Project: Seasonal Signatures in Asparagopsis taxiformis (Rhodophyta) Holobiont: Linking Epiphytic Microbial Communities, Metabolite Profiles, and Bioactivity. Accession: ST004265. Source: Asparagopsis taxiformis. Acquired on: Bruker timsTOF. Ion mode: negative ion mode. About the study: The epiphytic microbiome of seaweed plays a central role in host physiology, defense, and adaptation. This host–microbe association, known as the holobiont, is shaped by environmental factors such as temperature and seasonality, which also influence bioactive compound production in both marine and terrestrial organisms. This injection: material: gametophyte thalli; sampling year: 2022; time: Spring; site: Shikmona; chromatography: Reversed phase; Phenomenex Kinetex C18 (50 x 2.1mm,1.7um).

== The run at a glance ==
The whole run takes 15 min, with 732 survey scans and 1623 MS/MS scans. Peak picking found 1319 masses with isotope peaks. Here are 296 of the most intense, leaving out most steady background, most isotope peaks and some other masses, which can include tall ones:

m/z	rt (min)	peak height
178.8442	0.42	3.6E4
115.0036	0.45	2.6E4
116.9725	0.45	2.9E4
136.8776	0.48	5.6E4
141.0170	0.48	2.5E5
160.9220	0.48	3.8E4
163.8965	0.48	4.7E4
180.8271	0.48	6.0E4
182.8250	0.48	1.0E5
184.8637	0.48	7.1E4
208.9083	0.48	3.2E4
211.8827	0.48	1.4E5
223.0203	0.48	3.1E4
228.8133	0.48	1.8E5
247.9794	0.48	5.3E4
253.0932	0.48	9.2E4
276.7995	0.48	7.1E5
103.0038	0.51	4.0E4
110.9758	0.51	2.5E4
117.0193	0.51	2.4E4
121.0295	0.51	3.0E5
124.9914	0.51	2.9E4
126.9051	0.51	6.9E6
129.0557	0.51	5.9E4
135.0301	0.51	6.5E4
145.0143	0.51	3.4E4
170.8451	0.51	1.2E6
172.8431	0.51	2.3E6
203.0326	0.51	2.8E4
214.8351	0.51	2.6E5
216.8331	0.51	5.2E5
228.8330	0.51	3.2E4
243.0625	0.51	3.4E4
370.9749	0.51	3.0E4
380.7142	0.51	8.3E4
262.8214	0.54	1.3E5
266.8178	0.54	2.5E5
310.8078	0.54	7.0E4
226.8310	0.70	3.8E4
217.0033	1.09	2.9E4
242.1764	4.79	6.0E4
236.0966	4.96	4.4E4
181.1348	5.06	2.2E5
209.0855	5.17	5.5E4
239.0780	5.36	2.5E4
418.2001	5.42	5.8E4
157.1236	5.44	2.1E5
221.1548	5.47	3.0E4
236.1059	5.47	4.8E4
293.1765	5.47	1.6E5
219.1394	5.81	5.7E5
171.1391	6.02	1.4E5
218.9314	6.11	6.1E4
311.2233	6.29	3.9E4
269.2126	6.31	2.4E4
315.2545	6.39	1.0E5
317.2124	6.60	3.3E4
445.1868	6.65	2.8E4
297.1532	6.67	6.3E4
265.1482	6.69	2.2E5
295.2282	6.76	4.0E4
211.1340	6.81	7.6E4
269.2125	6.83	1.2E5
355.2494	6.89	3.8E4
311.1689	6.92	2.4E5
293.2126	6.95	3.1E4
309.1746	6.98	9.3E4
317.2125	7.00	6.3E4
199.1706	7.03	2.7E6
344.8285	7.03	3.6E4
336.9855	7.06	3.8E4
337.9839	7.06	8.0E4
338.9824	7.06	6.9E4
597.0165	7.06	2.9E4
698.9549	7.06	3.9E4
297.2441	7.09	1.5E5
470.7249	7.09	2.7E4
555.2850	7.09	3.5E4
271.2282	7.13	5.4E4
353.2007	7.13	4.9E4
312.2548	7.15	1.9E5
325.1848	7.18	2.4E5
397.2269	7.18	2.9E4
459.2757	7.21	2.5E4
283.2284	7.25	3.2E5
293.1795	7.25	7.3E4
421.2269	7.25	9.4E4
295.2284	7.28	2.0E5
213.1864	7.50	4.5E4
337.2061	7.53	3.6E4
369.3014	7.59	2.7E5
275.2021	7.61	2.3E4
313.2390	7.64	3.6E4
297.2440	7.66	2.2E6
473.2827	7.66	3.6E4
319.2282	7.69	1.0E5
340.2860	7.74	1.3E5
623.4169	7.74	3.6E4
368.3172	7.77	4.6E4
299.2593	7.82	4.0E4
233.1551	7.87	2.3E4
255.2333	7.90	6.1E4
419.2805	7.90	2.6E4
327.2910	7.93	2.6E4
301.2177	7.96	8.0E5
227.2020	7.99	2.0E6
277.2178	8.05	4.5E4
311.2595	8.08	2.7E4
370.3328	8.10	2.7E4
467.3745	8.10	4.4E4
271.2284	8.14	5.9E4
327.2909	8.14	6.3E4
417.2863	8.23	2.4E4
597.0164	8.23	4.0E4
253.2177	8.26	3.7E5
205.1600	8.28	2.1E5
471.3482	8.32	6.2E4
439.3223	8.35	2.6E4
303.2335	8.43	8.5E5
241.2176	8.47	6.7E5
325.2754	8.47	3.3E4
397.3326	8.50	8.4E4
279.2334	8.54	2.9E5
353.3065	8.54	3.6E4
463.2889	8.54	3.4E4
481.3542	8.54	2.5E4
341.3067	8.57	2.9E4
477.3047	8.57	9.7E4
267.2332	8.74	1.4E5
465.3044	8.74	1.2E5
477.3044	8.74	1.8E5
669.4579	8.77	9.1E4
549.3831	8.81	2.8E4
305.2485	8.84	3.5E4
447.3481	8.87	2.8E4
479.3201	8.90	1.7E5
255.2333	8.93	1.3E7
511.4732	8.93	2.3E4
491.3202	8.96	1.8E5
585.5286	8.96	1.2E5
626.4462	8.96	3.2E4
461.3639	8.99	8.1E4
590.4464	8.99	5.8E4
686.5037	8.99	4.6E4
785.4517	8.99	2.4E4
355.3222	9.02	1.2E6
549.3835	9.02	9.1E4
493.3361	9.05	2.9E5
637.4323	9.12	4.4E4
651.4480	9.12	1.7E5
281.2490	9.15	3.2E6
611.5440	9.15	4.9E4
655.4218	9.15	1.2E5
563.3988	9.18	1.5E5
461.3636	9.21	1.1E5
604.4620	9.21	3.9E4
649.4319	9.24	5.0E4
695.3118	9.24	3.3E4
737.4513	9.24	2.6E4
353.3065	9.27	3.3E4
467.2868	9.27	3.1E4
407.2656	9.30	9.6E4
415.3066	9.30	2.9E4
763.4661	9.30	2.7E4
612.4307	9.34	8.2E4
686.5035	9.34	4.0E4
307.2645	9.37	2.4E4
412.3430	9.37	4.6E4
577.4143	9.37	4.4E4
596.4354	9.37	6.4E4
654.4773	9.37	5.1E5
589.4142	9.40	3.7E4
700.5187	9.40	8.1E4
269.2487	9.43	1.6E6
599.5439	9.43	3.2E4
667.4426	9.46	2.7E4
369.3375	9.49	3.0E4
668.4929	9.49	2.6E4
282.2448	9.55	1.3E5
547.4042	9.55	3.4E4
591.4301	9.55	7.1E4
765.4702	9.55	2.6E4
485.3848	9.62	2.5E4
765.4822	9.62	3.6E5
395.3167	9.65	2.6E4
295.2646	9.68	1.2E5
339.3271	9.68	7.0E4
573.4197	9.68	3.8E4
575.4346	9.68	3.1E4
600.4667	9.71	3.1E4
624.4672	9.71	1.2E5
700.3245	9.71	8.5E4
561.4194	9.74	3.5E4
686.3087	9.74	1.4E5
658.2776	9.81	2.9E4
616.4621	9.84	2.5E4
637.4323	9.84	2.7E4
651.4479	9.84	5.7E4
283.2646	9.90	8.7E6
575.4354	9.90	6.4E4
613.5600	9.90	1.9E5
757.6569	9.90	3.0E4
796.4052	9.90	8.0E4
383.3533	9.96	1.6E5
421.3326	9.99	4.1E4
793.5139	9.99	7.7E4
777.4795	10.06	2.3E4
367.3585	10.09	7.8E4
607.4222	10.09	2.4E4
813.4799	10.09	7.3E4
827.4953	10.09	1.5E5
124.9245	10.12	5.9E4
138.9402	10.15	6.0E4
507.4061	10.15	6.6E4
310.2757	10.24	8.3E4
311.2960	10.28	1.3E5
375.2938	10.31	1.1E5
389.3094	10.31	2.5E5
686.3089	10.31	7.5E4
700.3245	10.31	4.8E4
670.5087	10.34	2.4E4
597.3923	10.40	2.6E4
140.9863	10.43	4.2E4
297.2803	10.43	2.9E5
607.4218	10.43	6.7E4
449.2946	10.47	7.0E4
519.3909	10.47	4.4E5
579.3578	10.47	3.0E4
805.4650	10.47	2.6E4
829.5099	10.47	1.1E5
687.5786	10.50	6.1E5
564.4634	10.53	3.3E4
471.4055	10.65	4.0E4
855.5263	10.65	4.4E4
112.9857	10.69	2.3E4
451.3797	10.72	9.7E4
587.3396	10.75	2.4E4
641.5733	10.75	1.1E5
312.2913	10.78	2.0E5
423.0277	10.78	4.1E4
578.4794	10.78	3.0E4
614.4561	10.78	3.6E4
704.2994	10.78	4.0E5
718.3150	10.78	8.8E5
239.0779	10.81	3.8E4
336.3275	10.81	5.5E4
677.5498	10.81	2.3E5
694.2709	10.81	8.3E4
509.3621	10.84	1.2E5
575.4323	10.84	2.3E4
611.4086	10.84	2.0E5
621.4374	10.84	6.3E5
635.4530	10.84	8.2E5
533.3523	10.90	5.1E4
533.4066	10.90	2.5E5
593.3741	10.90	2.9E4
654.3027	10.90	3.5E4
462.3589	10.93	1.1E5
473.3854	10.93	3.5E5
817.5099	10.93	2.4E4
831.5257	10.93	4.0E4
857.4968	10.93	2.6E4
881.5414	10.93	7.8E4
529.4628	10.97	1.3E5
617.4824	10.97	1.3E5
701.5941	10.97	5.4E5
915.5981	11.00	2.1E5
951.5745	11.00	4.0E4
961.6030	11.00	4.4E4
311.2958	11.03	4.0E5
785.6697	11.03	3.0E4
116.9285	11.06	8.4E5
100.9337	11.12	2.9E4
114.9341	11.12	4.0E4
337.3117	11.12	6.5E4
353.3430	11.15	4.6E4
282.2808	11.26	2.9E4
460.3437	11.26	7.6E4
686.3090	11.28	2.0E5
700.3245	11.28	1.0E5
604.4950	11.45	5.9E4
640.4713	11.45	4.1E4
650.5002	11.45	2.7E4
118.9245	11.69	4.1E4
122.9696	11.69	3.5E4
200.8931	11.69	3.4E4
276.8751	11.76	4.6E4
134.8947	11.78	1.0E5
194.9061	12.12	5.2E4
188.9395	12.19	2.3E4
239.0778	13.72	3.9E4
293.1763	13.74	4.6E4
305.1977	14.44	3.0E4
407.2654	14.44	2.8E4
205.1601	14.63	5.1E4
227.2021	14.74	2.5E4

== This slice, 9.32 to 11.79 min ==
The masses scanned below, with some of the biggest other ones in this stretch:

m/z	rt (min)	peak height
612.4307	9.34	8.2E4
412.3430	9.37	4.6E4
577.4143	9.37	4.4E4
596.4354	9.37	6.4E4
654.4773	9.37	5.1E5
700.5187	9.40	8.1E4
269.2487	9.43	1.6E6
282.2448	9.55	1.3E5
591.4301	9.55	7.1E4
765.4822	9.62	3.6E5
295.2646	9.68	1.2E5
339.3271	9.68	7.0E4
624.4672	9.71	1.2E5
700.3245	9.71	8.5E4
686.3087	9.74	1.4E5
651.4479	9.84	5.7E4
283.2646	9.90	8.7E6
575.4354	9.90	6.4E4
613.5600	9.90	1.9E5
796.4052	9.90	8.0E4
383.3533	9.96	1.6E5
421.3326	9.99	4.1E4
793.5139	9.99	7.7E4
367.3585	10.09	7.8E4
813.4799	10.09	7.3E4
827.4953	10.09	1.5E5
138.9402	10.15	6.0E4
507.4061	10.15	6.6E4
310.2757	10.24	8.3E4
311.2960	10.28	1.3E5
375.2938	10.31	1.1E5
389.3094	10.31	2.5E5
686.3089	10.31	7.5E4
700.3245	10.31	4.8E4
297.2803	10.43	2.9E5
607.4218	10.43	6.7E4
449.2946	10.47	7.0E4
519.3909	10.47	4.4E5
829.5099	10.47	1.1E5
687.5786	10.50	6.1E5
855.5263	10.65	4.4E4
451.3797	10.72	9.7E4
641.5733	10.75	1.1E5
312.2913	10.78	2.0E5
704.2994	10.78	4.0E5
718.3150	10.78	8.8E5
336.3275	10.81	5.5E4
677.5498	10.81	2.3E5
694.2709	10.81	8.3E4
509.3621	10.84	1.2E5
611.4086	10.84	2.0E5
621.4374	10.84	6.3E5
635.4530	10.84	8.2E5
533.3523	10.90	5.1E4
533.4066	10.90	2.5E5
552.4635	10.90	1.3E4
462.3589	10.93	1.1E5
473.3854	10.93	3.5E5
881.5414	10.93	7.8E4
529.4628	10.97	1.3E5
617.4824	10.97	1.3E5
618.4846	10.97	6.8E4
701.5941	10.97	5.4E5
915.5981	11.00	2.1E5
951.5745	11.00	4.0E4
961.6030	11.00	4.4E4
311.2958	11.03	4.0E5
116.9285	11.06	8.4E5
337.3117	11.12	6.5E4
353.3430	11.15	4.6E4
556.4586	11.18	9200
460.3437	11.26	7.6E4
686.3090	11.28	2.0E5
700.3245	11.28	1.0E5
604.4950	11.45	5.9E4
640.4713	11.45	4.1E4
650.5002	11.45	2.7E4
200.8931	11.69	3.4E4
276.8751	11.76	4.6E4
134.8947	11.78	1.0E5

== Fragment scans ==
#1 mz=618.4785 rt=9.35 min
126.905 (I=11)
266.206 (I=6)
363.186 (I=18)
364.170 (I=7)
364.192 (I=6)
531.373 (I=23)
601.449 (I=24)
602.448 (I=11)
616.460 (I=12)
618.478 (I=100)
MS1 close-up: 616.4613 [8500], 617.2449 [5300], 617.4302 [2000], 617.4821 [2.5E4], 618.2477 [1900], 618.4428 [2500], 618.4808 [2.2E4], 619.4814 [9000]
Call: Formula candidates: C34H68NO6S- 0.45. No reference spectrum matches.

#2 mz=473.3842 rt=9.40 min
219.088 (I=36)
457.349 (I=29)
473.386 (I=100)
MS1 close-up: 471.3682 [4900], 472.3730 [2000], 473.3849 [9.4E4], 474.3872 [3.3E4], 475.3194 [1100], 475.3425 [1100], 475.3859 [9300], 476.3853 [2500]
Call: Ion formula probably C27H53O6-. This ion alone may not settle the call.
Assigned peaks: 473.386 = C27H53O6- precursor; 219.088 = C9H15O6-

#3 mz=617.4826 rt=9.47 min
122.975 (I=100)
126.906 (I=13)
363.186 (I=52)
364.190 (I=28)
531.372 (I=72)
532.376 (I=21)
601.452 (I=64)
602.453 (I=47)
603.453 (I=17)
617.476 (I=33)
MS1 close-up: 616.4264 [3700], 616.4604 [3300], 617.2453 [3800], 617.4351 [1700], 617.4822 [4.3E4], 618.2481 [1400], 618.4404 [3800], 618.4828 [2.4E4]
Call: Formula candidates: C35H69O6S- 0.08. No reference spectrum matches.

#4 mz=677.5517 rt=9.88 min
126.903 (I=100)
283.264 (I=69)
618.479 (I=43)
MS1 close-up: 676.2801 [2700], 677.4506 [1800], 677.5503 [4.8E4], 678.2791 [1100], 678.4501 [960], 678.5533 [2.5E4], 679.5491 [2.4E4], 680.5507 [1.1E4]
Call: Reads as inorganic or metal-containing ion. A better scan would help confirm this.

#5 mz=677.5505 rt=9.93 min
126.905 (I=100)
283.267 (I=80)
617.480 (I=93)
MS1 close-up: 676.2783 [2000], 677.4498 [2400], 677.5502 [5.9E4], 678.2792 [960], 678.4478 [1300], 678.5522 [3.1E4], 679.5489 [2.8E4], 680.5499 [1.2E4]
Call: Reads as inorganic or metal-containing ion. A better scan would help confirm this.

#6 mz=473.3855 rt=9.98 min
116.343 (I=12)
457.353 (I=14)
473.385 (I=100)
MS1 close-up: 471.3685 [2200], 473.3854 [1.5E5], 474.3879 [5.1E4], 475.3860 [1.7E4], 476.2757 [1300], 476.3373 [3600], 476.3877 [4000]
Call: Ion formula probably C27H53O6-. This ion alone may not settle the call.
Assigned peaks: 473.385 = C27H53O6- precursor; 457.353 = C26H49O6- (CH4 lost)

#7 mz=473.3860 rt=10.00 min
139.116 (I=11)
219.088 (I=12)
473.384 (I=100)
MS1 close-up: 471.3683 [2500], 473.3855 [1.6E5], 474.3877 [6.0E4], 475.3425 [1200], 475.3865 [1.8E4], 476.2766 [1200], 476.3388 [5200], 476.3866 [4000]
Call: Ion formula probably C27H53O6-. This ion alone may not settle the call.
Assigned peaks: 473.384 = C27H53O6- precursor; 219.088 = C9H15O6-

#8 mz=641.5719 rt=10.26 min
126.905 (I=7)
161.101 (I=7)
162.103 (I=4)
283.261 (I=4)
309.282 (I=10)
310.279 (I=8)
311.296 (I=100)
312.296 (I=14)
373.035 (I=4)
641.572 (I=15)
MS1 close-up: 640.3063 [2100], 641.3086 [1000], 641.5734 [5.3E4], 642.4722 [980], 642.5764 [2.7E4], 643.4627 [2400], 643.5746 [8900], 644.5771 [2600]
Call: The ion is C39H77O6-. A better scan would help confirm this.
Assigned peaks: 641.572 = C39H77O6- precursor; 311.296 = C20H39O2-

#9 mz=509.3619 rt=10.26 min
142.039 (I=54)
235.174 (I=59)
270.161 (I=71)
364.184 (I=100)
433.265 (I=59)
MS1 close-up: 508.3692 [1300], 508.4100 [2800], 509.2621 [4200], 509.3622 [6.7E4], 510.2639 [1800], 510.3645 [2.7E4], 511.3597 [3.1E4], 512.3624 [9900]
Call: Ion formula probably C27H54ClO6-. This ion alone may not settle the call. Some main peaks are unassigned, so the spectrum may be mixed.

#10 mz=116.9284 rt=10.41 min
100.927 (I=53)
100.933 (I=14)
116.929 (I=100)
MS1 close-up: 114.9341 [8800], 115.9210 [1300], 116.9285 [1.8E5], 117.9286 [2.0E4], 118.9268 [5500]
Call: Reads as inorganic or metal-containing ion. A better scan would help confirm this.

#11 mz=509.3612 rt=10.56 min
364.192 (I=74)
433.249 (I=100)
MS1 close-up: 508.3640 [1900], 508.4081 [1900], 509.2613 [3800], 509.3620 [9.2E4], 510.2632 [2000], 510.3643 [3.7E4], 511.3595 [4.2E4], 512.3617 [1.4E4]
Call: Ion formula probably C27H54ClO6-. This ion alone may not settle the call. Some main peaks are unassigned, so the spectrum may be mixed.

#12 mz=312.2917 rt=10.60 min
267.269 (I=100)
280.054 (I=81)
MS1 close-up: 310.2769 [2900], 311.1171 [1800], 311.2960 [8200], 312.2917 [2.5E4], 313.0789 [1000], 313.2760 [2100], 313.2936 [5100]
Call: The ion is C19H38NO2-. A better scan would help confirm this.
Assigned peaks: 267.269 = C18H35O- (CH3NO lost)

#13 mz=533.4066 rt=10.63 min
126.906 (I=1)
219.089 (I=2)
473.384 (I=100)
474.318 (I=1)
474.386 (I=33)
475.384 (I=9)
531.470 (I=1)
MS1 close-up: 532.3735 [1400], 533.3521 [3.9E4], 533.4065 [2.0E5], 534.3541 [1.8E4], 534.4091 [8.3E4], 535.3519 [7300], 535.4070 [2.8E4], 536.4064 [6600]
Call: Ion formula probably C29H57O8-. This ion alone may not settle the call.
Assigned peaks: 473.384 = C27H53O6- (C2H4O2 lost)

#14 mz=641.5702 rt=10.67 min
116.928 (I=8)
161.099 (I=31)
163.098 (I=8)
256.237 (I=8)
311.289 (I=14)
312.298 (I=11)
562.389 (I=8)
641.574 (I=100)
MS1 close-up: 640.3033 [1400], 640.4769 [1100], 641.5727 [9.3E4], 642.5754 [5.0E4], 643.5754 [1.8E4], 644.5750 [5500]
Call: Ion formula probably C39H77O6-. A better scan would help confirm this.

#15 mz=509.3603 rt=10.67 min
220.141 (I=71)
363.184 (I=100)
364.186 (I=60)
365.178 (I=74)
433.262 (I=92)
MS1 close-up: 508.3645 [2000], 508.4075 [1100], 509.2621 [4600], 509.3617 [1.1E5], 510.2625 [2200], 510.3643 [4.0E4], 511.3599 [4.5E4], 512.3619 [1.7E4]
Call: Comes out with scan 13, and together they fit one molecule, C27H54O6, as [M+CH3COO]- there and [M+Cl]- here. The ion is then C27H54ClO6-.

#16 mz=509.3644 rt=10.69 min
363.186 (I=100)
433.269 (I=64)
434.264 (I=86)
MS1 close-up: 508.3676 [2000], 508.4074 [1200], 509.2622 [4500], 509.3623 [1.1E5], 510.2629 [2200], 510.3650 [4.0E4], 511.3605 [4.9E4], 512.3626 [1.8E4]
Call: Appears at about the same time as scan 13, and the two masses fit one molecule, C27H54O6, as [M+CH3COO]- there and [M+Cl]- here. Without that clue: Ion formula probably C33H49O4-. A better scan would help confirm this. Some main peaks are unassigned, so the spectrum may be mixed.

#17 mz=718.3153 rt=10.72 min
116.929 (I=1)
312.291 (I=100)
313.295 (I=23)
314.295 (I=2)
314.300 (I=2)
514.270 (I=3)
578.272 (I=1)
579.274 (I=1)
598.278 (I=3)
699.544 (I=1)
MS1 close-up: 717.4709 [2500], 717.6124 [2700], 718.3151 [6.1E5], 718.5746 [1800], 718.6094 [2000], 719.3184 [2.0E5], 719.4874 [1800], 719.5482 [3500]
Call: Formula candidates: C40H46F2N3O5S- 0.19; C43H45FN3O4S- 0.12. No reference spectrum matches.

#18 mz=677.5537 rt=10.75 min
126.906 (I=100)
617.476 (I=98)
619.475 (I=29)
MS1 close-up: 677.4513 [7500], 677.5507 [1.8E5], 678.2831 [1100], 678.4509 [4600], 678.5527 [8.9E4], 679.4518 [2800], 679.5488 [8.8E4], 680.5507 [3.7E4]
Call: Reads as inorganic or metal-containing ion. A better scan would help confirm this.

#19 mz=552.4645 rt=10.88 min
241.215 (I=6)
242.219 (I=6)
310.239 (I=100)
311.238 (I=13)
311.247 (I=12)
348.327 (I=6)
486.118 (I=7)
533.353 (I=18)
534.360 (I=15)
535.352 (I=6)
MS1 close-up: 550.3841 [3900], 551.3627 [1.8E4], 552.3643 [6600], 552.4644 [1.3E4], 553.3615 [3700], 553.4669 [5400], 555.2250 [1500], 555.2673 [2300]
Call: Ion C33H62NO5-, likely [M-H]- of C33H63NO5; structure open.
Structure candidates for C33H63NO5 [M-H]-, most likely first: Topostin B-553, CCCCCCCCCCCCCC(CC(=O)NCC(=O)O)OC(=O)CCCCCCCCCCCC(C)C: 0.08; NAGly 15:0/16:0, CCCCCCCCCCCCCCC(=O)OC(CCCCCCCC)CCCCCCC(=O)NCC(=O)O: 0.07; CC(C)CCCCCCCCCCCC(=O)OC(CCCCCCCCCCC(C)C)CC(=O)NCC(=O)O: 0.05; none of these: 0.80
Assigned peaks: 348.327 = C23H42NO-; 310.239 = C18H32NO3-

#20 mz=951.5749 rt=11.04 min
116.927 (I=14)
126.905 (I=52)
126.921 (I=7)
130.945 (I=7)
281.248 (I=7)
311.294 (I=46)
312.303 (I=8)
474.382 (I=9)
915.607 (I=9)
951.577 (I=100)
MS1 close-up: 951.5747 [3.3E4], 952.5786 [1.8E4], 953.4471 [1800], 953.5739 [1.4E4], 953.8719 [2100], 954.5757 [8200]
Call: Ion formula probably C56H84ClO10-. This ion alone may not settle the call.

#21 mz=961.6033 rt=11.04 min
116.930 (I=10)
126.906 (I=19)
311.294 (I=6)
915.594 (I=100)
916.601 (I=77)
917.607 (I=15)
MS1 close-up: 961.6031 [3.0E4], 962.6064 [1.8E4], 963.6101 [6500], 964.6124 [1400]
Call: Appears at about the same time as scan 20, and together they fit one molecule, C56H84O10, as [M+Cl]- there and [M+HCOO]- here. Without that clue: Ion formula probably C50H90O15P-.

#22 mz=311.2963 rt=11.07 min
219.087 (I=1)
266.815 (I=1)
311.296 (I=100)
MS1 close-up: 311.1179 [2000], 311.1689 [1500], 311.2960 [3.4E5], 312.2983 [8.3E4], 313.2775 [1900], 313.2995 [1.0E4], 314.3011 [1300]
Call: The ion is C20H39O2-. A better scan would help confirm this.

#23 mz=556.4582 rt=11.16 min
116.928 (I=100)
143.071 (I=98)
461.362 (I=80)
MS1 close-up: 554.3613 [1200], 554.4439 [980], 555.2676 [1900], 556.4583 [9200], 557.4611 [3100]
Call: Ion formula probably C32H62NO6-.

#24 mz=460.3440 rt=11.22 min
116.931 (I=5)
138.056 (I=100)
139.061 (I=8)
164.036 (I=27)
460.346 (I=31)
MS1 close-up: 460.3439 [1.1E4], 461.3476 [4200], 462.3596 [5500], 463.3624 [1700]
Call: Ion formula probably C28H46NO4-.
Structure candidates for C28H47NO4 [M-H]-, most likely first: CC(=CCOC(=O)CCC1=C(C)C(O)=NC1=O)CCCC(C)CCCC(C)CCCC(C)C: 0.45; none of these: 0.55
Assigned peaks: 460.346 = C28H46NO4- precursor; 164.036 = C8H6NO3-; 138.056 = C7H8NO2-

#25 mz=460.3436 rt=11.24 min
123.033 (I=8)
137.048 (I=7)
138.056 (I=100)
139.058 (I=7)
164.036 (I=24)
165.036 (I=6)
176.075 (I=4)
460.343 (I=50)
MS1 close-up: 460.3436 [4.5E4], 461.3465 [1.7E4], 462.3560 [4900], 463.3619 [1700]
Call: Ion formula probably C28H46NO4-.
Structure candidates for C28H47NO4 [M-H]-, most likely first: CC(=CCOC(=O)CCC1=C(C)C(O)=NC1=O)CCCC(C)CCCC(C)CCCC(C)C: 0.45; none of these: 0.55
Assigned peaks: 460.343 = C28H46NO4- precursor; 164.036 = C8H6NO3-; 138.056 = C7H8NO2-

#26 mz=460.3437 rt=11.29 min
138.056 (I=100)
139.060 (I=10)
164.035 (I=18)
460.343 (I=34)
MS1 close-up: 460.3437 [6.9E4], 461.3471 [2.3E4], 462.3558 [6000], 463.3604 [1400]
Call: Ion formula probably C28H46NO4-.
Structure candidates for C28H47NO4 [M-H]-, most likely first: CC(=CCOC(=O)CCC1=C(C)C(O)=NC1=O)CCCC(C)CCCC(C)CCCC(C)C: 0.45; none of these: 0.55
Assigned peaks: 460.343 = C28H46NO4- precursor; 164.035 = C8H6NO3-; 138.056 = C7H8NO2-

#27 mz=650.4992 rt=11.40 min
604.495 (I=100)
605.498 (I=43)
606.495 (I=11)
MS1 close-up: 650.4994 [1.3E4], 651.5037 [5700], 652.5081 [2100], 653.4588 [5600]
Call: Ion formula probably C38H68NO7-.
Assigned peaks: 604.495 = C37H66NO5- (CH2O2 lost)

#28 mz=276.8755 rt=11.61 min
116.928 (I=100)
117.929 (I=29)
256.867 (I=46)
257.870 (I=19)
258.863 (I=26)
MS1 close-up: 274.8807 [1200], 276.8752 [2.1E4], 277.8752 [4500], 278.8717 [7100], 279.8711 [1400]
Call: Reads as inorganic or metal-containing ion.

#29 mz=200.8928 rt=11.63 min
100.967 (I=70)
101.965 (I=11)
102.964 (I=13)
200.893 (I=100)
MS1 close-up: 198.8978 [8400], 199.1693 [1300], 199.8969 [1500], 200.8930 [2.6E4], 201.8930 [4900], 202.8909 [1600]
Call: Reads as inorganic or metal-containing ion.

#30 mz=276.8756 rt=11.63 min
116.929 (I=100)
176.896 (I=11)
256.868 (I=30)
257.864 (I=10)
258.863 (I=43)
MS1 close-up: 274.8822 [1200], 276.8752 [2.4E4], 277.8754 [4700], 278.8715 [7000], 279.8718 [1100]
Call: Reads as inorganic or metal-containing ion.

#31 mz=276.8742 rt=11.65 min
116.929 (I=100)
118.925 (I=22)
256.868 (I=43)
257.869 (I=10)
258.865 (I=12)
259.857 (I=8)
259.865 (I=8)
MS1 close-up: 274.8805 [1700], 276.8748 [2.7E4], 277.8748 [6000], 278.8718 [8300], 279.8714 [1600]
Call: Reads as inorganic or metal-containing ion.

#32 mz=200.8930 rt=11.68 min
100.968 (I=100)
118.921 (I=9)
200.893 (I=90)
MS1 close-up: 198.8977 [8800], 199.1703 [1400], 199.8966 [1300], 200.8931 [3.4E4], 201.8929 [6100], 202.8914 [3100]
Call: Reads as inorganic or metal-containing ion. A better scan would help confirm this.

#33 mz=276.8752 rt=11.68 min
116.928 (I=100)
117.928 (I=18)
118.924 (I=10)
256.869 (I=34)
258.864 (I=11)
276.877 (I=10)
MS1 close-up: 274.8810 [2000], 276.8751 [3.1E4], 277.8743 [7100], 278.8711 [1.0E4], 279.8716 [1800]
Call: Reads as inorganic or metal-containing ion.

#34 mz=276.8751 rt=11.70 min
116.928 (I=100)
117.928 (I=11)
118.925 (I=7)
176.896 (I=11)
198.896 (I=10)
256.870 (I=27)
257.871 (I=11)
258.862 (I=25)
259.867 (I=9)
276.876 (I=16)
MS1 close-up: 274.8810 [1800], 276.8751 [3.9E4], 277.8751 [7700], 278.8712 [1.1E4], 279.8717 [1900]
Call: Reads as inorganic or metal-containing ion.

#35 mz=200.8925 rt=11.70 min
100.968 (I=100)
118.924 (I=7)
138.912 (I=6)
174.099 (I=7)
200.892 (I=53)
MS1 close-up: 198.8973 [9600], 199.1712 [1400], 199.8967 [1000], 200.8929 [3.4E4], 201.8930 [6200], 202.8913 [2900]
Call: Reads as inorganic or metal-containing ion.

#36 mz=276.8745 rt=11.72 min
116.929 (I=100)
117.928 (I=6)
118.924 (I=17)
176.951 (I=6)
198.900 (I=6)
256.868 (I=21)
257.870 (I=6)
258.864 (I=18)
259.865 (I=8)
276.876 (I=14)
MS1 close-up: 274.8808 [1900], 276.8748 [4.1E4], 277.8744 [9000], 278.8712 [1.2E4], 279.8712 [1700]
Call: Reads as inorganic or metal-containing ion.

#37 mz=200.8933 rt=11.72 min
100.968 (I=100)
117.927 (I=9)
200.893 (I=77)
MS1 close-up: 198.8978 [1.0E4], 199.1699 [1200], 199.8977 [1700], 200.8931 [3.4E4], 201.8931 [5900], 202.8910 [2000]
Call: Reads as inorganic or metal-containing ion. A better scan would help confirm this.

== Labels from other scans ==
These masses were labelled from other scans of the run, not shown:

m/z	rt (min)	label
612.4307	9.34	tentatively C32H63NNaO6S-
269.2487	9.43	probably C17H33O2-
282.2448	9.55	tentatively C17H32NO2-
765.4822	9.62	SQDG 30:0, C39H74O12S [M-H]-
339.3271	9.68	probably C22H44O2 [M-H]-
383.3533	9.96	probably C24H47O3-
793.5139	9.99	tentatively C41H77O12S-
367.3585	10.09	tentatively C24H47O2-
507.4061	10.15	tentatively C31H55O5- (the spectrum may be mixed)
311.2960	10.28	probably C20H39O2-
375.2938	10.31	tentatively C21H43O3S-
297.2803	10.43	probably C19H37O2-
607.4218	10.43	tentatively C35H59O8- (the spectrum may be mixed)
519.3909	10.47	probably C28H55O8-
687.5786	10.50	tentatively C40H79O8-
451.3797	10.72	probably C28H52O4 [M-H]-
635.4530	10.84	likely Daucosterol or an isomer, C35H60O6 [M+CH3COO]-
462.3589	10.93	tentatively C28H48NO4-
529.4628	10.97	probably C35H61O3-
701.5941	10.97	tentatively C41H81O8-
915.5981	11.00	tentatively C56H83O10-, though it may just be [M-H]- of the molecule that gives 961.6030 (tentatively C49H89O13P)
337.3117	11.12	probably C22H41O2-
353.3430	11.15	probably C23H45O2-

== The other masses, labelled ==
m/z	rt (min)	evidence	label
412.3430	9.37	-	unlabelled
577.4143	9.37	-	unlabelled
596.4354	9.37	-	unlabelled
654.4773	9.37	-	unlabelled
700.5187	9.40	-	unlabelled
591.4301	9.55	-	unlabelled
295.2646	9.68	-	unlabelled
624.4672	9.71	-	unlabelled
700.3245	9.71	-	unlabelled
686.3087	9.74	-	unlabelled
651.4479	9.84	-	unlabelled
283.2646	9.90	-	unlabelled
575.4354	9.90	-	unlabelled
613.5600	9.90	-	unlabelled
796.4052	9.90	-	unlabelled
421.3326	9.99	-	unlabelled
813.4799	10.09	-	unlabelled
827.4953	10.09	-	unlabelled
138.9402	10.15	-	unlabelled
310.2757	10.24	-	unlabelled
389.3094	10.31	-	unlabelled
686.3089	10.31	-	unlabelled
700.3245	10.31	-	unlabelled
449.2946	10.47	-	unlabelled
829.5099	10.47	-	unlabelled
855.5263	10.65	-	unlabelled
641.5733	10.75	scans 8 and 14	probably C39H77O6-
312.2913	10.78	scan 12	probably C19H38NO2-
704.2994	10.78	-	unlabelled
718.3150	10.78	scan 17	unlabelled
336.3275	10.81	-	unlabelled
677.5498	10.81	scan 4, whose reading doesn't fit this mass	unlabelled
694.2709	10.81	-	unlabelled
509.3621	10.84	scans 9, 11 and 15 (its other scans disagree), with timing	probably [M+Cl]- of the molecule that gives 533.4066 (tentatively C27H54O6)
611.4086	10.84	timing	probably [M+Cl]- of the molecule that gives 635.4530 (likely Daucosterol or an isomer)
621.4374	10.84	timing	probably [M+HCOO]- of the molecule that gives 635.4530 (likely Daucosterol or an isomer)
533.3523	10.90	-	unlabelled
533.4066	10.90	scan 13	tentatively C29H57O8-, which with 473.3854 and 509.3621 fits [M+CH3COO]- of C27H54O6
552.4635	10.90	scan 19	probably C33H63NO5 [M-H]-
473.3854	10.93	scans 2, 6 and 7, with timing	probably [M-H]- of the molecule that gives 533.4066 (tentatively C27H54O6)
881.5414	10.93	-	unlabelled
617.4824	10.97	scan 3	unlabelled
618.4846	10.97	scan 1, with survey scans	probably an isotope peak of 617.4824
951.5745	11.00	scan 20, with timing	tentatively C56H84ClO10-, though it may just be [M+Cl]- of the molecule that gives 961.6030 (tentatively C49H89O13P)
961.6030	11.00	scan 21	tentatively C50H90O15P-
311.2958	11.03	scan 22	probably C20H39O2-
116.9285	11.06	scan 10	probably an inorganic or metal-containing ion
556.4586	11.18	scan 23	tentatively C32H62NO6-
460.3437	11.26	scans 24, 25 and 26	tentatively C28H46NO4-
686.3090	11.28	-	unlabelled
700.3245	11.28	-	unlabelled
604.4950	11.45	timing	probably [M-H]- of the molecule that gives 650.5002 (tentatively C37H67NO5)
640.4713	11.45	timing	probably [M+Cl]- of the molecule that gives 650.5002 (tentatively C37H67NO5)
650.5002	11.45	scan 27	tentatively C38H68NO7-, which with 604.4950 and 640.4713 fits [M+HCOO]- of C37H67NO5
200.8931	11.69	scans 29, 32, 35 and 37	probably an inorganic or metal-containing ion
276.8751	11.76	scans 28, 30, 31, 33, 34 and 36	probably an inorganic or metal-containing ion
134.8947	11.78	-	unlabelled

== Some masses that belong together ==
- At 10.84 min, 3 masses probably come from one molecule, likely Daucosterol or an isomer (C35H60O6): 635.4530 [M+CH3COO]-, 621.4374 [M+HCOO]- and 611.4086 [M+Cl]-.
- At 10.90 min, 3 masses probably come from one molecule, C27H54O6: 533.4066 [M+CH3COO]-, 473.3854 [M-H]- and 509.3621 [M+Cl]-.
- At 11.45 min, 3 masses probably come from one molecule, C37H67NO5: 650.5002 [M+HCOO]-, 604.4950 [M-H]- and 640.4713 [M+Cl]-.